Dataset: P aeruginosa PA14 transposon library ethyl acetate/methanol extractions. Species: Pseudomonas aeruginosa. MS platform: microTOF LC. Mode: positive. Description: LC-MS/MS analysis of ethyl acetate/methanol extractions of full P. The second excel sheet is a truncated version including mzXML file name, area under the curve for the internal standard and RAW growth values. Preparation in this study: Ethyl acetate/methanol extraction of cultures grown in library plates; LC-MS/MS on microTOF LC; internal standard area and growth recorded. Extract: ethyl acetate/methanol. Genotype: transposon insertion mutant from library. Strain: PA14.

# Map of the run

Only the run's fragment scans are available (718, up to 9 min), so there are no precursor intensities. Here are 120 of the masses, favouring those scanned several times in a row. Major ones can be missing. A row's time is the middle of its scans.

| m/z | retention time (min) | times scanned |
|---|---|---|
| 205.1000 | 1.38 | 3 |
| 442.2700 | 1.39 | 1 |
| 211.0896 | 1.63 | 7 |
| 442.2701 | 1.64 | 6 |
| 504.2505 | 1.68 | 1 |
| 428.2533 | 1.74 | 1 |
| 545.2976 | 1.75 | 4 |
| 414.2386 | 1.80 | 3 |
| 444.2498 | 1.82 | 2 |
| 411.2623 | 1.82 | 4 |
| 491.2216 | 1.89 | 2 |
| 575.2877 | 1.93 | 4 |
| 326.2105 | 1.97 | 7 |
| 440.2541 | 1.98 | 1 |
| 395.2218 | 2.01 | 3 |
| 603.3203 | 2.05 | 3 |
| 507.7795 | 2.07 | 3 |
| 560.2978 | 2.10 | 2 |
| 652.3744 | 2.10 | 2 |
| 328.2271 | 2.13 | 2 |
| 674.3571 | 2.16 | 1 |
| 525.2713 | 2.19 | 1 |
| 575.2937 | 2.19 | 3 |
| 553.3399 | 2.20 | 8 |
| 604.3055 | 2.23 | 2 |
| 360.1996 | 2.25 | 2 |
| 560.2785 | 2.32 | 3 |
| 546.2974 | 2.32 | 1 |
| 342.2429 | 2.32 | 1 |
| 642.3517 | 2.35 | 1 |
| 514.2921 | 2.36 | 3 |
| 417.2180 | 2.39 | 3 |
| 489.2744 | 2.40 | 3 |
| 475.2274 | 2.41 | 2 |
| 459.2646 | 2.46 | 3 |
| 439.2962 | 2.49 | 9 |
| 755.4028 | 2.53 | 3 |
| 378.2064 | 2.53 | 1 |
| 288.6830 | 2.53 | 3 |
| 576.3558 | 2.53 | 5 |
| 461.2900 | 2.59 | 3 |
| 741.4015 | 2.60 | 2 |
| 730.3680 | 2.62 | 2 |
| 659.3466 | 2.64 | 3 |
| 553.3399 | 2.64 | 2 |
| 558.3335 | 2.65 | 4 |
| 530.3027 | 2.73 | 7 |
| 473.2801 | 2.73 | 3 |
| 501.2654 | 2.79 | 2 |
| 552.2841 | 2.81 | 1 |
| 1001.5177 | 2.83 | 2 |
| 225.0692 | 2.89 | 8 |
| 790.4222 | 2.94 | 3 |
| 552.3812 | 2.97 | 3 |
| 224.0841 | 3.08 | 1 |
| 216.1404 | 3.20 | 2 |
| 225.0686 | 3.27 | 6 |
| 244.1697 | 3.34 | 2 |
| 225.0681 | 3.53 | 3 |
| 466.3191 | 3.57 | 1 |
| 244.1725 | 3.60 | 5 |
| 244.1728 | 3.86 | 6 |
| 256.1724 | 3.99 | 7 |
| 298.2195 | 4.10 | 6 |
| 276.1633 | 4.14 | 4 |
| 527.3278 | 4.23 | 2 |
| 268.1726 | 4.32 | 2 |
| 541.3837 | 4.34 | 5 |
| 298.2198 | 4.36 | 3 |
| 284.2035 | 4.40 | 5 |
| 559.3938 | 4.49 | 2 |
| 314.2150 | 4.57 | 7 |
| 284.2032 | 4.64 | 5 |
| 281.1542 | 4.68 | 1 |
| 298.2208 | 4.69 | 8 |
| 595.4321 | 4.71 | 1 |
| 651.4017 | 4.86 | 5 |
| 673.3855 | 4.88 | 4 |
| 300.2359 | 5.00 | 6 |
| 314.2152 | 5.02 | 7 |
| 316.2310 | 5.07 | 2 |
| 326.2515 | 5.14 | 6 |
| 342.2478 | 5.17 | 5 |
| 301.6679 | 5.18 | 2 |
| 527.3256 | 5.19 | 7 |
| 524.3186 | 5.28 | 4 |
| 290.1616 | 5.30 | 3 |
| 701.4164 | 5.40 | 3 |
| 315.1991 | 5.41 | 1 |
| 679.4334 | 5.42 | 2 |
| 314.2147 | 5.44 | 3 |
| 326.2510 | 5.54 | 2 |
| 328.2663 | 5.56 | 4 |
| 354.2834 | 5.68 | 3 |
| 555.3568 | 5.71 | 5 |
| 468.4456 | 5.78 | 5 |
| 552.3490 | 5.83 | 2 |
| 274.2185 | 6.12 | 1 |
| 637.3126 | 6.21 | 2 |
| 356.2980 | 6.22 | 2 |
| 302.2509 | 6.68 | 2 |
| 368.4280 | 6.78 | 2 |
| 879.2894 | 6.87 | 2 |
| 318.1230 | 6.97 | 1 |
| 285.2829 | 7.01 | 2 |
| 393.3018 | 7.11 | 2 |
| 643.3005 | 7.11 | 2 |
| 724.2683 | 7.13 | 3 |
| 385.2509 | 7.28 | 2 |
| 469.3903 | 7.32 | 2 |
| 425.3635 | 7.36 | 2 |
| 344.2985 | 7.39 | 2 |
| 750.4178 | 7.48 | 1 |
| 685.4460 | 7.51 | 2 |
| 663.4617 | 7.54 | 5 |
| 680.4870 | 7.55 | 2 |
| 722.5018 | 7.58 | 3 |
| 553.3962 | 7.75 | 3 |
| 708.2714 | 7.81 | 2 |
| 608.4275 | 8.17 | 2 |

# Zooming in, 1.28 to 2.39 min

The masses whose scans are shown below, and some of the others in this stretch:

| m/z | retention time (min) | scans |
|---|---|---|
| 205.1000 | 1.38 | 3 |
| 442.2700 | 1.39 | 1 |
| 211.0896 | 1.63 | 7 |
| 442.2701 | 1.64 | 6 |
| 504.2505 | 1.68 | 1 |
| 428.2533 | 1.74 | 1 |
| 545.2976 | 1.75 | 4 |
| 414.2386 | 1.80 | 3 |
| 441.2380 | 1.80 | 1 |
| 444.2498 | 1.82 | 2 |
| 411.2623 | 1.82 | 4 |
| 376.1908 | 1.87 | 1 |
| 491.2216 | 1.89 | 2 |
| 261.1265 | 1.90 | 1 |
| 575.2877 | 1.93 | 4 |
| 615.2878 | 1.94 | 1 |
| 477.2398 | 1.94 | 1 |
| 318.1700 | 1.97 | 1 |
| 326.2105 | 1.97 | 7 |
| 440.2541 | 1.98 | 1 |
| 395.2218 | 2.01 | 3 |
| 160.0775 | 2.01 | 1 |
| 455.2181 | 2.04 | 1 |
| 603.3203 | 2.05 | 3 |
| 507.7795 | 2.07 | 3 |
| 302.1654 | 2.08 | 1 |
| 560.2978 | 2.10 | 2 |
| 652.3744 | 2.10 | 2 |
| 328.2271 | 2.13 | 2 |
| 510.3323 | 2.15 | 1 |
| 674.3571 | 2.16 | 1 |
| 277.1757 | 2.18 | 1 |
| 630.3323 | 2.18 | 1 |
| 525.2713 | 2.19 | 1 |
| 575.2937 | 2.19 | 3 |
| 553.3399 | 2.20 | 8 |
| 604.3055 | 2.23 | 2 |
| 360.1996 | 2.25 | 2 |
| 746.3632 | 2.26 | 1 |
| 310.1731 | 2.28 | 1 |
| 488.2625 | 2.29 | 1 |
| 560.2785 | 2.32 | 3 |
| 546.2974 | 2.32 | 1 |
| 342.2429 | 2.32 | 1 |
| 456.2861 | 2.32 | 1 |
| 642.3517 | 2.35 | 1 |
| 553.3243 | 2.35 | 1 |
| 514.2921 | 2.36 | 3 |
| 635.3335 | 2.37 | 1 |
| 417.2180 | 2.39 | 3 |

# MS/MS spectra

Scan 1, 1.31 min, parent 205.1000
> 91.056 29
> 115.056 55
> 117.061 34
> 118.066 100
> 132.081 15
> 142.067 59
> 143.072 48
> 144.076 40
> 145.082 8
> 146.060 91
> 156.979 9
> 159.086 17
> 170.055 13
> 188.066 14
[M+H]+ of C11H12N2O2; best candidate, uncertain: Tryptophan, NC(Cc1c[nH]c2ccccc12)C(=O)O. A better scan would help confirm this. Estimated probability 0.52.
Assigned peaks: m/z 91.056 C7H7+ loss of C4H6N2O2; m/z 115.056 C9H7+ loss of C2H6N2O2; m/z 118.066 C8H8N+ loss of C3H5NO2; m/z 132.081 C9H10N+ loss of C2H3NO2; m/z 142.067 C10H8N+ loss of CH5NO2; m/z 146.060 C9H8NO+ loss of C2H5NO
Possible structures for C11H12N2O2 [M+H]+ (probability): Tryptophan, NC(Cc1c[nH]c2ccccc12)C(=O)O, p=0.52; other, p=0.48

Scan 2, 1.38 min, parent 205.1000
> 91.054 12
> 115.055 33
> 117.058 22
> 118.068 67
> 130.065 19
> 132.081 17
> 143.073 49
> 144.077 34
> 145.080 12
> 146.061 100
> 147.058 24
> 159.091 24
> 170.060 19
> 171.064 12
Likely Tryptophan, NC(Cc1c[nH]c2ccccc12)C(=O)O (C11H12N2O2, [M+H]+). Estimated probability 0.71. Class: Indoles and derivatives.
Assigned peaks: m/z 91.054 C7H7+ loss of C4H6N2O2; m/z 115.055 C9H7+ loss of C2H6N2O2; m/z 130.065 C9H8N+ indolylmethyl (quinolinium); m/z 132.081 C9H10N+ loss of C2H3NO2; m/z 146.061 C9H8NO+ loss of C2H5NO; m/z 159.091 C10H11N2+ tryptophan immonium; m/z 170.060 C11H8NO+ loss of H2O + NH3
Possible structures for C11H12N2O2 [M+H]+ (probability): Tryptophan, NC(Cc1c[nH]c2ccccc12)C(=O)O, p=0.71; other, p=0.29

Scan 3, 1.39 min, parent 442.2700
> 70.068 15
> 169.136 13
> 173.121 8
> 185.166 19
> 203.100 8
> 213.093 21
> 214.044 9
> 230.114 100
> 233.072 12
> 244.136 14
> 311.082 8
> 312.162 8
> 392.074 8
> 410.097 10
Likely formula C20H35N5O6 ([M+H]+, ion C20H36N5O6+). A better scan would help confirm this. Estimated probability 0.73.
Assigned peaks: m/z 185.166 C10H21N2O+; m/z 213.093 C14H13O2+; m/z 214.044 C7H8N3O5+; m/z 230.114 C9H16N3O4+; m/z 233.072 C15H9N2O+
Possible structures for C20H35N5O6 [M+H]+ (probability): CCC(C)C(N)C(=O)NC(C(=O)N1CCCC1C(=O)NC(CC(N)=O)C(=O)O)C(C)C (in silico), p=0.08; CC(C)CC(N)C(=O)NC(C(=O)N1CCCC1C(=O)NC(CC(N)=O)C(=O)O)C(C)C (in silico), p=0.04; other, p=0.88

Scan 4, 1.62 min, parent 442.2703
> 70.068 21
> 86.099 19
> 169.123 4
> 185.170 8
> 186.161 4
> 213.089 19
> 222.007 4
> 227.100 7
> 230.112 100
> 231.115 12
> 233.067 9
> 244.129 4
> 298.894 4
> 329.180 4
Best ion formula, uncertain: C20H36N5O6+. A better scan would help confirm this. Estimated probability 0.71.
Assigned peaks: m/z 230.112 C9H16N3O4+; m/z 233.067 C10H9N4O3+; m/z 329.180 C14H25N4O5+ loss of C6H11NO

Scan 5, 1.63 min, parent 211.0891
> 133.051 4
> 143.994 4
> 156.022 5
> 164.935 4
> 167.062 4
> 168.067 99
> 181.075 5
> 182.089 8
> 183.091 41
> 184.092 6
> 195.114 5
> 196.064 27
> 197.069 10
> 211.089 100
Likely Pyocyanin, C[n+]1c2ccccc2nc2c([O-])cccc21 (C13H10N2O, [M+H]+). Estimated probability 0.87. Class: Diazanaphthalenes.
Assigned peaks: m/z 167.062 C11H7N2+ loss of C2H4O; m/z 181.075 C12H9N2+ loss of CH2O; m/z 183.091 C12H11N2+ loss of CO
Possible structures for C13H10N2O [M+H]+ (probability): Pyocyanin, C[n+]1c2ccccc2nc2c([O-])cccc21, p=0.87; other, p=0.13

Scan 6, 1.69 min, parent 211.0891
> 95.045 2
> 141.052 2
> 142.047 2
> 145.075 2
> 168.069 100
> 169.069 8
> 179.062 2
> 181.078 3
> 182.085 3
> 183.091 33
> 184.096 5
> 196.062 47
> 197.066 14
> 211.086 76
Likely Pyocyanin, C[n+]1c2ccccc2nc2c([O-])cccc21 (C13H10N2O, [M+H]+). Estimated probability 0.90. Class: Diazanaphthalenes.
Assigned peaks: m/z 183.091 C12H11N2+ loss of CO; m/z 211.086 C13H11N2O+ (precursor)
Possible structures for C13H10N2O [M+H]+ (probability): Pyocyanin, C[n+]1c2ccccc2nc2c([O-])cccc21, p=0.90; other, p=0.10

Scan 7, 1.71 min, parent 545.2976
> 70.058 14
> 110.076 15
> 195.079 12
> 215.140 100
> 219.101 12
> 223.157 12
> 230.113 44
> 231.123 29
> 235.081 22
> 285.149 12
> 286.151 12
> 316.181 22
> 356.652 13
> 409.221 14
Likely formula C23H40N6O9 ([M+H]+, ion C23H41N6O9+). Estimated probability 0.91. Class: Carboxylic acids and derivatives. A better scan would help confirm this.
Assigned peaks: m/z 215.140 C10H19N2O3+; m/z 230.113 C9H16N3O4+; m/z 316.181 C9H26N5O7+
Possible structures for C23H40N6O9 [M+H]+ (probability): CC(C)C(NC(=O)C1CCCN1C(=O)C(NC(=O)C(CCC(N)=O)NC(=O)C(N)C(C)O)C(C)O)C(=O)O (in silico), p=0.19; other, p=0.81

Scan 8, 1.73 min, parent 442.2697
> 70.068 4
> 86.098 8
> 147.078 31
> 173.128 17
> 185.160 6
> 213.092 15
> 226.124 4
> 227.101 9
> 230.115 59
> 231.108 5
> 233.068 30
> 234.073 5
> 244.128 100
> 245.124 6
Likely formula C20H35N5O6 ([M+H]+, ion C20H36N5O6+). A better scan would help confirm this. Estimated probability 0.72.
Assigned peaks: m/z 147.078 C5H11N2O3+; m/z 173.128 C8H17N2O2+; m/z 213.092 C14H13O2+; m/z 231.108 C8H15N4O4+; m/z 233.068 C10H9N4O3+; m/z 244.128 C10H18N3O4+ loss of C10H18N2O2; m/z 245.124 C9H17N4O4+ loss of C11H19NO2

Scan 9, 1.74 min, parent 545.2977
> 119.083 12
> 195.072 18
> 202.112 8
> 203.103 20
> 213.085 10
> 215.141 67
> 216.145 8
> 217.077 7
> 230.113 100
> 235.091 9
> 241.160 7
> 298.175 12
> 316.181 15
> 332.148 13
Likely formula C23H40N6O9 ([M+H]+, ion C23H41N6O9+). Estimated probability 0.93. Class: Carboxylic acids and derivatives. A better scan would help confirm this.
Assigned peaks: m/z 119.083 C4H11N2O2+; m/z 195.072 C4H11N4O5+; m/z 230.113 C9H16N3O4+; m/z 316.181 C9H26N5O7+; m/z 332.148 C13H22N3O7+
Possible structures for C23H40N6O9 [M+H]+ (probability): CC(C)C(NC(=O)C1CCCN1C(=O)C(NC(=O)C(CCC(N)=O)NC(=O)C(N)C(C)O)C(C)O)C(=O)O (in silico), p=0.19; other, p=0.81

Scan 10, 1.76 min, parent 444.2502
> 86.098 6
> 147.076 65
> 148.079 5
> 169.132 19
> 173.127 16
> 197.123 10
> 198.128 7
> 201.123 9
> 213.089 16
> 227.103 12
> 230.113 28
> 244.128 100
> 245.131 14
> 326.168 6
Best ion formula, uncertain: C19H34N5O7+. A better scan would help confirm this. Estimated probability 0.72.
Assigned peaks: m/z 147.076 C5H11N2O3+; m/z 197.123 C5H17N4O4+; m/z 198.128 C14H16N+; m/z 201.123 C9H17N2O3+; m/z 227.103 C10H15N2O4+; m/z 230.113 C9H16N3O4+; m/z 244.128 C10H18N3O4+

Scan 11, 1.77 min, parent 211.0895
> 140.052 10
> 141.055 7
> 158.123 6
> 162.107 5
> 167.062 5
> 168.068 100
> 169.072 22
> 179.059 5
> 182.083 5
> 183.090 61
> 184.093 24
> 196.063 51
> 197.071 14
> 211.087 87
Likely Pyocyanin, C[n+]1c2ccccc2nc2c([O-])cccc21 (C13H10N2O, [M+H]+). Estimated probability 0.89. Class: Diazanaphthalenes.
Assigned peaks: m/z 167.062 C11H7N2+ loss of C2H4O; m/z 179.059 C12H7N2+ loss of CH4O; m/z 183.090 C12H11N2+ loss of CO; m/z 197.071 C12H9N2O+ loss of CH2; m/z 211.087 C13H11N2O+ (precursor)
Possible structures for C13H10N2O [M+H]+ (probability): Pyocyanin, C[n+]1c2ccccc2nc2c([O-])cccc21, p=0.89; other, p=0.11

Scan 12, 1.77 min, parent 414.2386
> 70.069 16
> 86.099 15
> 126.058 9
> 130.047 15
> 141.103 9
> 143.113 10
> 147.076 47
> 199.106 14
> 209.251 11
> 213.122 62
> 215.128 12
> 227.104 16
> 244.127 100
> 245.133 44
Best ion formula, uncertain: C18H32N5O6+. A better scan would help confirm this. Estimated probability 0.57.
Assigned peaks: m/z 141.103 C7H13N2O+; m/z 147.076 C5H11N2O3+; m/z 213.122 C10H17N2O3+

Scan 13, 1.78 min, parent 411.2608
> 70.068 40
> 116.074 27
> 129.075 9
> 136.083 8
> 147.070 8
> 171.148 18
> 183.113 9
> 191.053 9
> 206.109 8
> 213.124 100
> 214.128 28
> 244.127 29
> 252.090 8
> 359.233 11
Tentatively CC(C)C(N)C(=O)NC(C(=O)N1CCCC1C(=O)N1CCCC1C(=O)O)C(C)C or a related isomer (C20H34N4O5, [M+H]+). Estimated probability 0.64.
Assigned peaks: m/z 171.148 C9H19N2O+; m/z 183.113 C9H15N2O2+; m/z 213.124 C10H17N2O3+ loss of C10H18N2O2; m/z 244.127 C10H18N3O4+ loss of C10H17NO

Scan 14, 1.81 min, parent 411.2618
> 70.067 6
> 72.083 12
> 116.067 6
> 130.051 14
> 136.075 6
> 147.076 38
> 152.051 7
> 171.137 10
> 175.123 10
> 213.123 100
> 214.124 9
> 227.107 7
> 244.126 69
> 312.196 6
Best ion formula, uncertain: C20H35N4O5+. A better scan would help confirm this. Estimated probability 0.66.
Assigned peaks: m/z 70.067 C4H8N+; m/z 72.083 C4H10N+; m/z 130.051 C5H8NO3+; m/z 136.075 C8H10NO+; m/z 147.076 C5H11N2O3+; m/z 152.051 C11H6N+; m/z 171.137 C10H19O2+; m/z 175.123 C11H15N2+; m/z 213.123 C10H17N2O3+ loss of C10H18N2O2
Possible structures for C20H34N4O5 [M+H]+ (probability): CC(C)C(N)C(=O)NC(C(=O)N1CCCC1C(=O)N1CCCC1C(=O)O)C(C)C, p=0.27; CC(C)C(N)C(=O)N1CCCC1C(=O)OC(=O)C1CCCN1C(=O)C(N)C(C)C, p=0.05; other, p=0.68

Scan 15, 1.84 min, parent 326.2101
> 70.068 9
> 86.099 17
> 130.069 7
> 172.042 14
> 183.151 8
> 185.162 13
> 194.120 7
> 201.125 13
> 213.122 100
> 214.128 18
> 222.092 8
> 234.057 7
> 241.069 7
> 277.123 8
Best ion formula, uncertain: C16H28N3O4+. A better scan would help confirm this. Estimated probability 0.80.
Assigned peaks: m/z 183.151 C10H19N2O+ loss of C6H9NO3; m/z 213.122 C10H17N2O3+ loss of C6H11NO
Possible structures for C16H27N3O4 [M+H]+ (probability): Ile-Pro-Pro, CCC(C)C(N)C(=O)N1CCCC1C(=O)N1CCCC1C(=O)O, p=0.25; Leu-Pro-Pro, CC(C)CC(N)C(=O)N1CCCC1C(=O)N1CCCC1C(=O)O, p=0.24; other, p=0.51

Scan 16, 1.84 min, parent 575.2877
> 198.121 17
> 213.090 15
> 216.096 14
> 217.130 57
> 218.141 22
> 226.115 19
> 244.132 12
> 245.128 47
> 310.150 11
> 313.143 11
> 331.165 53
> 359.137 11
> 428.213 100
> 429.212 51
Likely NC(=O)CCC(NC(=O)C1CCCN1C(=O)C1CCCN1C(=O)C(N)Cc1ccccc1)C(=O)NC(CO)C(=O)O or a close isomer (C27H38N6O8, [M+H]+). Estimated probability 0.71. Class: Polypeptides. A better scan would help confirm this.
Assigned peaks: m/z 217.130 C8H17N4O3+; m/z 226.115 C5H16N5O5+; m/z 244.132 C15H18NO2+; m/z 245.128 C14H17N2O2+; m/z 359.137 C17H19N4O5+

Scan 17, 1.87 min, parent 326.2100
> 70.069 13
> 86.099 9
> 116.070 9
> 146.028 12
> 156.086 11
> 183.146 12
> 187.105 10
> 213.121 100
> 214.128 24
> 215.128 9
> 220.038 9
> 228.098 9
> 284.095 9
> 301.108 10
Best ion formula, uncertain: C16H28N3O4+. Some main peaks are unassigned, so the spectrum may be mixed.

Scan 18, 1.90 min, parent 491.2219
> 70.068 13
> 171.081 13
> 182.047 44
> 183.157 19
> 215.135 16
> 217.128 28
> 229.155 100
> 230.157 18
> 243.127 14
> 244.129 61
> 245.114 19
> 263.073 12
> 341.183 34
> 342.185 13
Likely formula C20H34N4O8S ([M+H]+, ion C20H35N4O8S+). Estimated probability 0.92. Class: Polypeptides. A better scan would help confirm this.
Assigned peaks: m/z 171.081 C12H11O+; m/z 217.128 C8H17N4O3+; m/z 229.155 C11H21N2O3+; m/z 244.129 C10H18N3O4+; m/z 245.114 C10H17N2O5+

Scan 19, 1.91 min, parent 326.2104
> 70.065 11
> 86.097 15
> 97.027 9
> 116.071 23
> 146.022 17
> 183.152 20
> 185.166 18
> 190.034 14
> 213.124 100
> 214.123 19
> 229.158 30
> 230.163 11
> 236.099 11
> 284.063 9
Best ion formula, uncertain: C16H28N3O4+. Estimated probability 0.58.
Assigned peaks: m/z 70.065 C4H8N+; m/z 86.097 C5H12N+; m/z 116.071 C5H10NO2+; m/z 185.166 C10H21N2O+ loss of C6H7NO3; m/z 213.124 C10H17N2O3+ loss of C6H11NO; m/z 214.123 C14H16NO+
Possible structures for C16H27N3O4 [M+H]+ (probability): Ile-Pro-Pro, CCC(C)C(N)C(=O)N1CCCC1C(=O)N1CCCC1C(=O)O, p=0.38; Leu-Pro-Pro, CC(C)CC(N)C(=O)N1CCCC1C(=O)N1CCCC1C(=O)O, p=0.11; other, p=0.51

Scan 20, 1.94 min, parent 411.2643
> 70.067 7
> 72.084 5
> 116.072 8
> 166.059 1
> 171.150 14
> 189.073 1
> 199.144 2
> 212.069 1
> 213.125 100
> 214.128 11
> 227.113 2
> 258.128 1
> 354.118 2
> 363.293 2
Tentatively CC(C)C(N)C(=O)NC(C(=O)N1CCCC1C(=O)N1CCCC1C(=O)O)C(C)C or a related isomer (C20H34N4O5, [M+H]+). Estimated probability 0.56. Class: Polypeptides. A better scan would help confirm this.
Assigned peaks: m/z 116.072 C5H10NO2+; m/z 171.150 C9H19N2O+; m/z 213.125 C10H17N2O3+ loss of C10H18N2O2

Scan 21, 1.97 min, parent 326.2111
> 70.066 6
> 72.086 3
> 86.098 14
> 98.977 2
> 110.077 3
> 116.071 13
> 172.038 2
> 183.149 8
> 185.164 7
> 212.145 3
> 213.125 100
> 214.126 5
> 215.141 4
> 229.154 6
Tentatively Ile-Pro-Pro, CCC(C)C(N)C(=O)N1CCCC1C(=O)N1CCCC1C(=O)O or a related isomer (C16H27N3O4, [M+H]+). Estimated probability 0.51.
Assigned peaks: m/z 70.066 C4H8N+; m/z 86.098 C5H12N+; m/z 116.071 C5H10NO2+; m/z 183.149 C10H19N2O+ loss of C6H9NO3; m/z 185.164 C10H21N2O+ loss of C6H7NO3; m/z 213.125 C10H17N2O3+ loss of C6H11NO; m/z 229.154 C11H21N2O3+ loss of C5H7NO
Possible structures for C16H27N3O4 [M+H]+ (probability): Ile-Pro-Pro, CCC(C)C(N)C(=O)N1CCCC1C(=O)N1CCCC1C(=O)O, p=0.36; Leu-Pro-Pro, CC(C)CC(N)C(=O)N1CCCC1C(=O)N1CCCC1C(=O)O, p=0.21; other, p=0.43

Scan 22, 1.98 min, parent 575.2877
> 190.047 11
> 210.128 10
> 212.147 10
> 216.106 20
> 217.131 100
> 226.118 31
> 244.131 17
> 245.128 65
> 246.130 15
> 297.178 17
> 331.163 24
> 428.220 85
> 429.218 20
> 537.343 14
Tentatively NC(=O)CCC(NC(=O)C1CCCN1C(=O)C1CCCN1C(=O)C(N)Cc1ccccc1)C(=O)NC(CO)C(=O)O or a related isomer (C27H38N6O8, [M+H]+). Estimated probability 0.67. Class: Polypeptides. A better scan would help confirm this.
Assigned peaks: m/z 190.047 C5H8N3O5+; m/z 210.128 C15H16N+; m/z 217.131 C8H17N4O3+; m/z 226.118 C10H16N3O3+; m/z 245.128 C14H17N2O2+; m/z 428.220 C23H30N3O5+ loss of C4H9N3O3

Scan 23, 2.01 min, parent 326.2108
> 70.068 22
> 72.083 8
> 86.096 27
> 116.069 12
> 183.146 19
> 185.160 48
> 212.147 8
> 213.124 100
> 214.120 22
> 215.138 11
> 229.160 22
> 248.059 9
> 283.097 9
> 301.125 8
Likely formula C16H27N3O4 ([M+H]+, ion C16H28N3O4+). A better scan would help confirm this. Estimated probability 0.72.
Assigned peaks: m/z 86.096 C5H12N+; m/z 116.069 C5H10NO2+; m/z 213.124 C10H17N2O3+ loss of C6H11NO; m/z 215.138 C10H19N2O3+ loss of C6H9NO
Possible structures for C16H27N3O4 [M+H]+ (probability): Ile-Pro-Pro, CCC(C)C(N)C(=O)N1CCCC1C(=O)N1CCCC1C(=O)O, p=0.26; Leu-Pro-Pro, CC(C)CC(N)C(=O)N1CCCC1C(=O)N1CCCC1C(=O)O, p=0.25; other, p=0.49

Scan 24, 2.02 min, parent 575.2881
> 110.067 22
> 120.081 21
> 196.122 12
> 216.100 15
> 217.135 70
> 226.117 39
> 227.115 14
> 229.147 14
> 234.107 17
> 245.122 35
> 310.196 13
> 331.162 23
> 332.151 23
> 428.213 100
Tentatively NC(=O)CCC(NC(=O)C1CCCN1C(=O)C1CCCN1C(=O)C(N)Cc1ccccc1)C(=O)NC(CO)C(=O)O or a related isomer (C27H38N6O8, [M+H]+). Estimated probability 0.69. Class: Polypeptides. A better scan would help confirm this.
Assigned peaks: m/z 120.081 C8H10N+; m/z 217.135 C13H17N2O+; m/z 229.147 C13H17N4+; m/z 234.107 C8H16N3O5+; m/z 310.196 C12H28N3O6+; m/z 332.151 C18H22NO5+

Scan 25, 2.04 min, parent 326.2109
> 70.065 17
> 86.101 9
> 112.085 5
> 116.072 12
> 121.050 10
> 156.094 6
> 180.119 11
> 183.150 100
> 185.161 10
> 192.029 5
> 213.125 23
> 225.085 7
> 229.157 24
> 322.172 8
Best ion formula, uncertain: C16H28N3O4+. A better scan would help confirm this. Estimated probability 0.62.
Assigned peaks: m/z 70.065 C4H8N+; m/z 112.085 C5H10N3+; m/z 116.072 C5H10NO2+; m/z 121.050 C4H9O4+; m/z 183.150 C10H19N2O+ loss of C6H9NO3; m/z 225.085 C10H13N2O4+ loss of C6H15N
Possible structures for C16H27N3O4 [M+H]+ (probability): Ile-Pro-Pro, CCC(C)C(N)C(=O)N1CCCC1C(=O)N1CCCC1C(=O)O, p=0.18; Leu-Pro-Pro, CC(C)CC(N)C(=O)N1CCCC1C(=O)N1CCCC1C(=O)O, p=0.16; other, p=0.66

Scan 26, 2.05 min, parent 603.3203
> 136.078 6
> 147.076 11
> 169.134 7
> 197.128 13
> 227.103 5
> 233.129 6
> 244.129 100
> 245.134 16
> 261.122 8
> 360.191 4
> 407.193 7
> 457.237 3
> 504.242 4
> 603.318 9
Likely CC(C)C(N)C(=O)N1CCCC1C(=O)NC(Cc1ccc(O)cc1)C(=O)N1CCCC1C(=O)NC(CCC(N)=O)C(=O)O or a close isomer (C29H42N6O8, [M+H]+). Estimated probability 0.77. Class: Polypeptides.
Assigned peaks: m/z 147.076 C5H11N2O3+; m/z 169.134 C9H17N2O+; m/z 197.128 C10H17N2O2+; m/z 233.129 C13H17N2O2+; m/z 244.129 C10H18N3O4+; m/z 603.318 C29H43N6O8+ (precursor)

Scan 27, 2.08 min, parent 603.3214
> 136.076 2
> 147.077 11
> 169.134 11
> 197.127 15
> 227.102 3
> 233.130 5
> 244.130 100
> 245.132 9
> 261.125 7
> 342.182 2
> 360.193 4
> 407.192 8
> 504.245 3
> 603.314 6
Likely CC(C)C(N)C(=O)N1CCCC1C(=O)NC(Cc1ccc(O)cc1)C(=O)N1CCCC1C(=O)NC(CCC(N)=O)C(=O)O or a close isomer (C29H42N6O8, [M+H]+). Estimated probability 0.78. Class: Polypeptides.
Assigned peaks: m/z 147.077 C5H11N2O3+; m/z 169.134 C9H17N2O+; m/z 197.127 C10H17N2O2+; m/z 244.130 C10H18N3O4+; m/z 603.314 C29H43N6O8+ (precursor)

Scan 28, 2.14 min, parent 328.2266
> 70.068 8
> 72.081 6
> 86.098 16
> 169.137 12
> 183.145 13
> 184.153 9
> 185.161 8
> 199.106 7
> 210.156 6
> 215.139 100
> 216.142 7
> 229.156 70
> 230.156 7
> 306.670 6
Likely formula C16H29N3O4 ([M+H]+, ion C16H30N3O4+). A better scan would help confirm this. Estimated probability 0.88.
Assigned peaks: m/z 72.081 C4H10N+; m/z 199.106 C9H15N2O3+ loss of C7H15NO; m/z 215.139 C10H19N2O3+ loss of C6H11NO; m/z 229.156 C11H21N2O3+ loss of C5H9NO
Possible structures for C16H29N3O4 [M+H]+ (probability): Ile-Pro-Val, CCC(C)C(N)C(=O)N1CCCC1C(=O)NC(C(=O)O)C(C)C, p=0.13; Leu-Pro-Val, CC(C)CC(N)C(=O)N1CCCC1C(=O)NC(C(=O)O)C(C)C, p=0.05; Diprotin B, CC(C)CC(NC(=O)C1CCCN1C(=O)C(N)C(C)C)C(=O)O, p=0.04; other, p=0.78

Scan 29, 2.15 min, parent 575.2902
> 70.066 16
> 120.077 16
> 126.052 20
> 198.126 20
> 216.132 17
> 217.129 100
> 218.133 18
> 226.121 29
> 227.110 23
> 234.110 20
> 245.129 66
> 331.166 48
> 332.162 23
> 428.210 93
Best ion formula, uncertain: C27H39N6O8+. A better scan would help confirm this. Estimated probability 0.68.
Assigned peaks: m/z 70.066 C4H8N+; m/z 120.077 C3H10N3O2+; m/z 217.129 C8H17N4O3+; m/z 245.129 C14H17N2O2+
Possible structures for C27H38N6O8 [M+H]+ (probability): NC(=O)CCC(NC(=O)C1CCCN1C(=O)C1CCCN1C(=O)C(N)Cc1ccccc1)C(=O)NC(CO)C(=O)O, p=0.24; other, p=0.76

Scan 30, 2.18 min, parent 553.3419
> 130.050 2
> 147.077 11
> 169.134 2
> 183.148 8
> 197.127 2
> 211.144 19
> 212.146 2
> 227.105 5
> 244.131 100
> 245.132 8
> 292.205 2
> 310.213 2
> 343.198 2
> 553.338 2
Tentatively CC(C)CC(N)C(=O)N1CCCC1C(=O)NC(C(=O)N1CCCC1C(=O)NC(CCC(N)=O)C(=O)O)C(C)C or a related isomer (C26H44N6O7, [M+H]+). Estimated probability 0.54.
Assigned peaks: m/z 147.077 C5H11N2O3+; m/z 183.148 C10H19N2O+; m/z 211.144 C11H19N2O2+; m/z 553.338 C26H45N6O7+ (precursor)

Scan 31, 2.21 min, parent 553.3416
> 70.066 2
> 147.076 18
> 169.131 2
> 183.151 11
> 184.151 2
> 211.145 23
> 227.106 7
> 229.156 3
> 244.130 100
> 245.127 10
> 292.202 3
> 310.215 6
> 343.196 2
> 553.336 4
Tentatively CC(C)CC(N)C(=O)N1CCCC1C(=O)NC(C(=O)N1CCCC1C(=O)NC(CCC(N)=O)C(=O)O)C(C)C or a related isomer (C26H44N6O7, [M+H]+). Estimated probability 0.54.
Assigned peaks: m/z 147.076 C5H11N2O3+; m/z 183.151 C10H19N2O+; m/z 211.145 C11H19N2O2+; m/z 244.130 C10H18N3O4+; m/z 553.336 C26H45N6O7+ (precursor)

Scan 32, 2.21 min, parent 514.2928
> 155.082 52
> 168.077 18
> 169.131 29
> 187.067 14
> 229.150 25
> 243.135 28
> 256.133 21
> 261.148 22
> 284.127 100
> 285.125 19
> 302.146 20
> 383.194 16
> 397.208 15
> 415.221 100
Likely formula C23H39N5O8 ([M+H]+, ion C23H40N5O8+). A better scan would help confirm this. Estimated probability 0.81.
Assigned peaks: m/z 155.082 C7H11N2O2+; m/z 168.077 C7H10N3O2+; m/z 256.133 C16H18NO2+; m/z 261.148 C16H21O3+; m/z 284.127 C12H18N3O5+; m/z 302.146 C11H20N5O5+; m/z 397.208 C18H29N4O6+ loss of C5H11NO2

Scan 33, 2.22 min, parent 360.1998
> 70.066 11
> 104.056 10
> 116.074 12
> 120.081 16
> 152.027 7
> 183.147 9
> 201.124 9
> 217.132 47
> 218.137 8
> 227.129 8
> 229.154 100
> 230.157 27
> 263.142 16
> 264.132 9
Best ion formula, uncertain: C16H30N3O4S+. A better scan would help confirm this. Estimated probability 0.58.
Assigned peaks: m/z 70.066 C4H8N+; m/z 120.081 C8H10N+; m/z 152.027 C6H6N3S+; m/z 183.147 C10H19N2O+ loss of C6H11NO3S; m/z 201.124 C9H17N2O3+ loss of C7H13NOS; m/z 217.132 C13H17N2O+; m/z 227.129 C12H19O4+ loss of C4H11N3S; m/z 229.154 C11H21N2O3+ loss of C5H9NOS; m/z 264.132 C13H18N3O3+
Possible structures for C16H29N3O4S [M+H]+ (probability): Met-Pro-Ile, CCC(C)C(NC(=O)C1CCCN1C(=O)C(N)CCSC)C(=O)O, p=0.21; Met-Pro-Leu, CSCCC(N)C(=O)N1CCCC1C(=O)NC(CC(C)C)C(=O)O, p=0.05; other, p=0.74

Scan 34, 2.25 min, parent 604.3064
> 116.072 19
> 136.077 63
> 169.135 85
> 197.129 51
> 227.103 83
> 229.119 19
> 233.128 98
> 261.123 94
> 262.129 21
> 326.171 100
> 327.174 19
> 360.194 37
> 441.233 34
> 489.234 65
Best ion formula, uncertain: C29H42N5O9+. A better scan would help confirm this. Estimated probability 0.65.
Assigned peaks: m/z 116.072 C5H10NO2+; m/z 136.077 C8H10NO+; m/z 169.135 C9H17N2O+; m/z 197.129 C10H17N2O2+; m/z 227.103 C10H15N2O4+; m/z 229.119 C10H17N2O4+; m/z 233.128 C13H17N2O2+; m/z 261.123 C14H17N2O3+; m/z 489.234 C24H33N4O7+ loss of C5H9NO2
Possible structures for C29H41N5O9 [M+H]+ (probability): beta-casochemotide-1, CC(C)C(NC(=O)C1CCCN1C(=O)C(N)Cc1ccc(O)cc1)C(=O)NC(CCC(=O)O)C(=O)N1CCCC1C(=O)O, p=0.15; CC(C)C(NC(=O)C(CCC(=O)O)NC(=O)C1CCCN1C(=O)C(N)Cc1ccc(O)cc1)C(=O)N1CCCC1C(=O)O (in silico), p=0.03; other, p=0.82

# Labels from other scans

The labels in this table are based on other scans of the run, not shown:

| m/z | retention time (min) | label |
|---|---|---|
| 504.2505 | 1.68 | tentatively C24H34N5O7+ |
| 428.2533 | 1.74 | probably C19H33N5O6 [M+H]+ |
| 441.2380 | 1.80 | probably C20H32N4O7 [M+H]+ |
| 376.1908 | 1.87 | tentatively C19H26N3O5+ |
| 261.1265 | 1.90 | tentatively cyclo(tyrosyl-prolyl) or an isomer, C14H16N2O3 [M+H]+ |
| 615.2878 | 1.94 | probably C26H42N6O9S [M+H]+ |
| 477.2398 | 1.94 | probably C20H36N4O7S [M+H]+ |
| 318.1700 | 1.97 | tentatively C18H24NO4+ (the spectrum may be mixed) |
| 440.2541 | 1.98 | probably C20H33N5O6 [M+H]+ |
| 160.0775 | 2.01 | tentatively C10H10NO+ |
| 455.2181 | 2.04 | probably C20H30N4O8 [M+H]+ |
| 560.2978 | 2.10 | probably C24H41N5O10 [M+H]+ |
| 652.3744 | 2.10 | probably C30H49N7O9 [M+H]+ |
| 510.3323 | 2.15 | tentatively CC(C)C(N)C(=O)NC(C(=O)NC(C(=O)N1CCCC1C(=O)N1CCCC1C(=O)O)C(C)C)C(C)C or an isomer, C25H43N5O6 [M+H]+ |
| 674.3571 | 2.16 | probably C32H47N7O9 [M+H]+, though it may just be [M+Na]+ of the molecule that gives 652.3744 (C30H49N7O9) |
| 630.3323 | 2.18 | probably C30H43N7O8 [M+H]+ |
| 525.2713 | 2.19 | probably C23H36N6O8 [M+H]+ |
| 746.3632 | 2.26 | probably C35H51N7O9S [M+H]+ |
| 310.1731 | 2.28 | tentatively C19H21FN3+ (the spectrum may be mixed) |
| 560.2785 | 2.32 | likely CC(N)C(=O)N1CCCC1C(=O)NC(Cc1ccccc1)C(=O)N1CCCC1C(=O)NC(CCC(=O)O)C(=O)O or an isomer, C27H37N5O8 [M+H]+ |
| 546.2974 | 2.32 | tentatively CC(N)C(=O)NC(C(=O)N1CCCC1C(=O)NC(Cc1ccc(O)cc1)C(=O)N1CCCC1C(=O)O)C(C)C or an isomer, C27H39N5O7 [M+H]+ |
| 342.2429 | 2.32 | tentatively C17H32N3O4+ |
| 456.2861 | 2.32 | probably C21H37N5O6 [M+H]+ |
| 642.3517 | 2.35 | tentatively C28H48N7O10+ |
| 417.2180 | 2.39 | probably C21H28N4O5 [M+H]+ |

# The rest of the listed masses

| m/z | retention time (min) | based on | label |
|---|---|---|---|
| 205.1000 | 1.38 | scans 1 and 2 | likely Tryptophan, C11H12N2O2 [M+H]+ |
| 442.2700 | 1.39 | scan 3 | probably C20H35N5O6 [M+H]+ |
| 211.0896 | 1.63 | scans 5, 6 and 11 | likely Pyocyanin, C13H10N2O [M+H]+ |
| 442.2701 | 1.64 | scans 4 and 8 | probably C20H35N5O6 [M+H]+ |
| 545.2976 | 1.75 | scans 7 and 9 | probably C23H40N6O9 [M+H]+ |
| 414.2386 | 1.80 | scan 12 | tentatively C18H32N5O6+ |
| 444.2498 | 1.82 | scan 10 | tentatively C19H34N5O7+ |
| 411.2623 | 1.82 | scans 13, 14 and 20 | tentatively CC(C)C(N)C(=O)NC(C(=O)N1CCCC1C(=O)N1CCCC1C(=O)O)C(C)C or an isomer, C20H34N4O5 [M+H]+ |
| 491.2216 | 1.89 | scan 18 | probably C20H34N4O8S [M+H]+ |
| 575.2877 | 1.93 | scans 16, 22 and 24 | likely NC(=O)CCC(NC(=O)C1CCCN1C(=O)C1CCCN1C(=O)C(N)Cc1ccccc1)C(=O)NC(CO)C(=O)O or an isomer, C27H38N6O8 [M+H]+ |
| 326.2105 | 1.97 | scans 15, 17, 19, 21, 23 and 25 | tentatively Ile-Pro-Pro or an isomer, C16H27N3O4 [M+H]+ |
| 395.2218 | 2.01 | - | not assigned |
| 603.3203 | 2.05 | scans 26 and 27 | likely CC(C)C(N)C(=O)N1CCCC1C(=O)NC(Cc1ccc(O)cc1)C(=O)N1CCCC1C(=O)NC(CCC(N)=O)C(=O)O or an isomer, C29H42N6O8 [M+H]+ |
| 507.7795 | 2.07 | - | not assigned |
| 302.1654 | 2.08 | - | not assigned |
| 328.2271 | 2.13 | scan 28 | probably C16H29N3O4 [M+H]+ |
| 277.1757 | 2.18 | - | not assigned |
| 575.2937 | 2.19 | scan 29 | tentatively C27H39N6O8+ |
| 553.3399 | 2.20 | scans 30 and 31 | tentatively CC(C)CC(N)C(=O)N1CCCC1C(=O)NC(C(=O)N1CCCC1C(=O)NC(CCC(N)=O)C(=O)O)C(C)C or an isomer, C26H44N6O7 [M+H]+ |
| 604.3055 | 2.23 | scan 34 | tentatively C29H42N5O9+ |
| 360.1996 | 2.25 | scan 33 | tentatively C16H30N3O4S+ |
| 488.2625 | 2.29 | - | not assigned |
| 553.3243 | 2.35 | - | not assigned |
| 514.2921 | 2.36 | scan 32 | probably C23H39N5O8 [M+H]+ |
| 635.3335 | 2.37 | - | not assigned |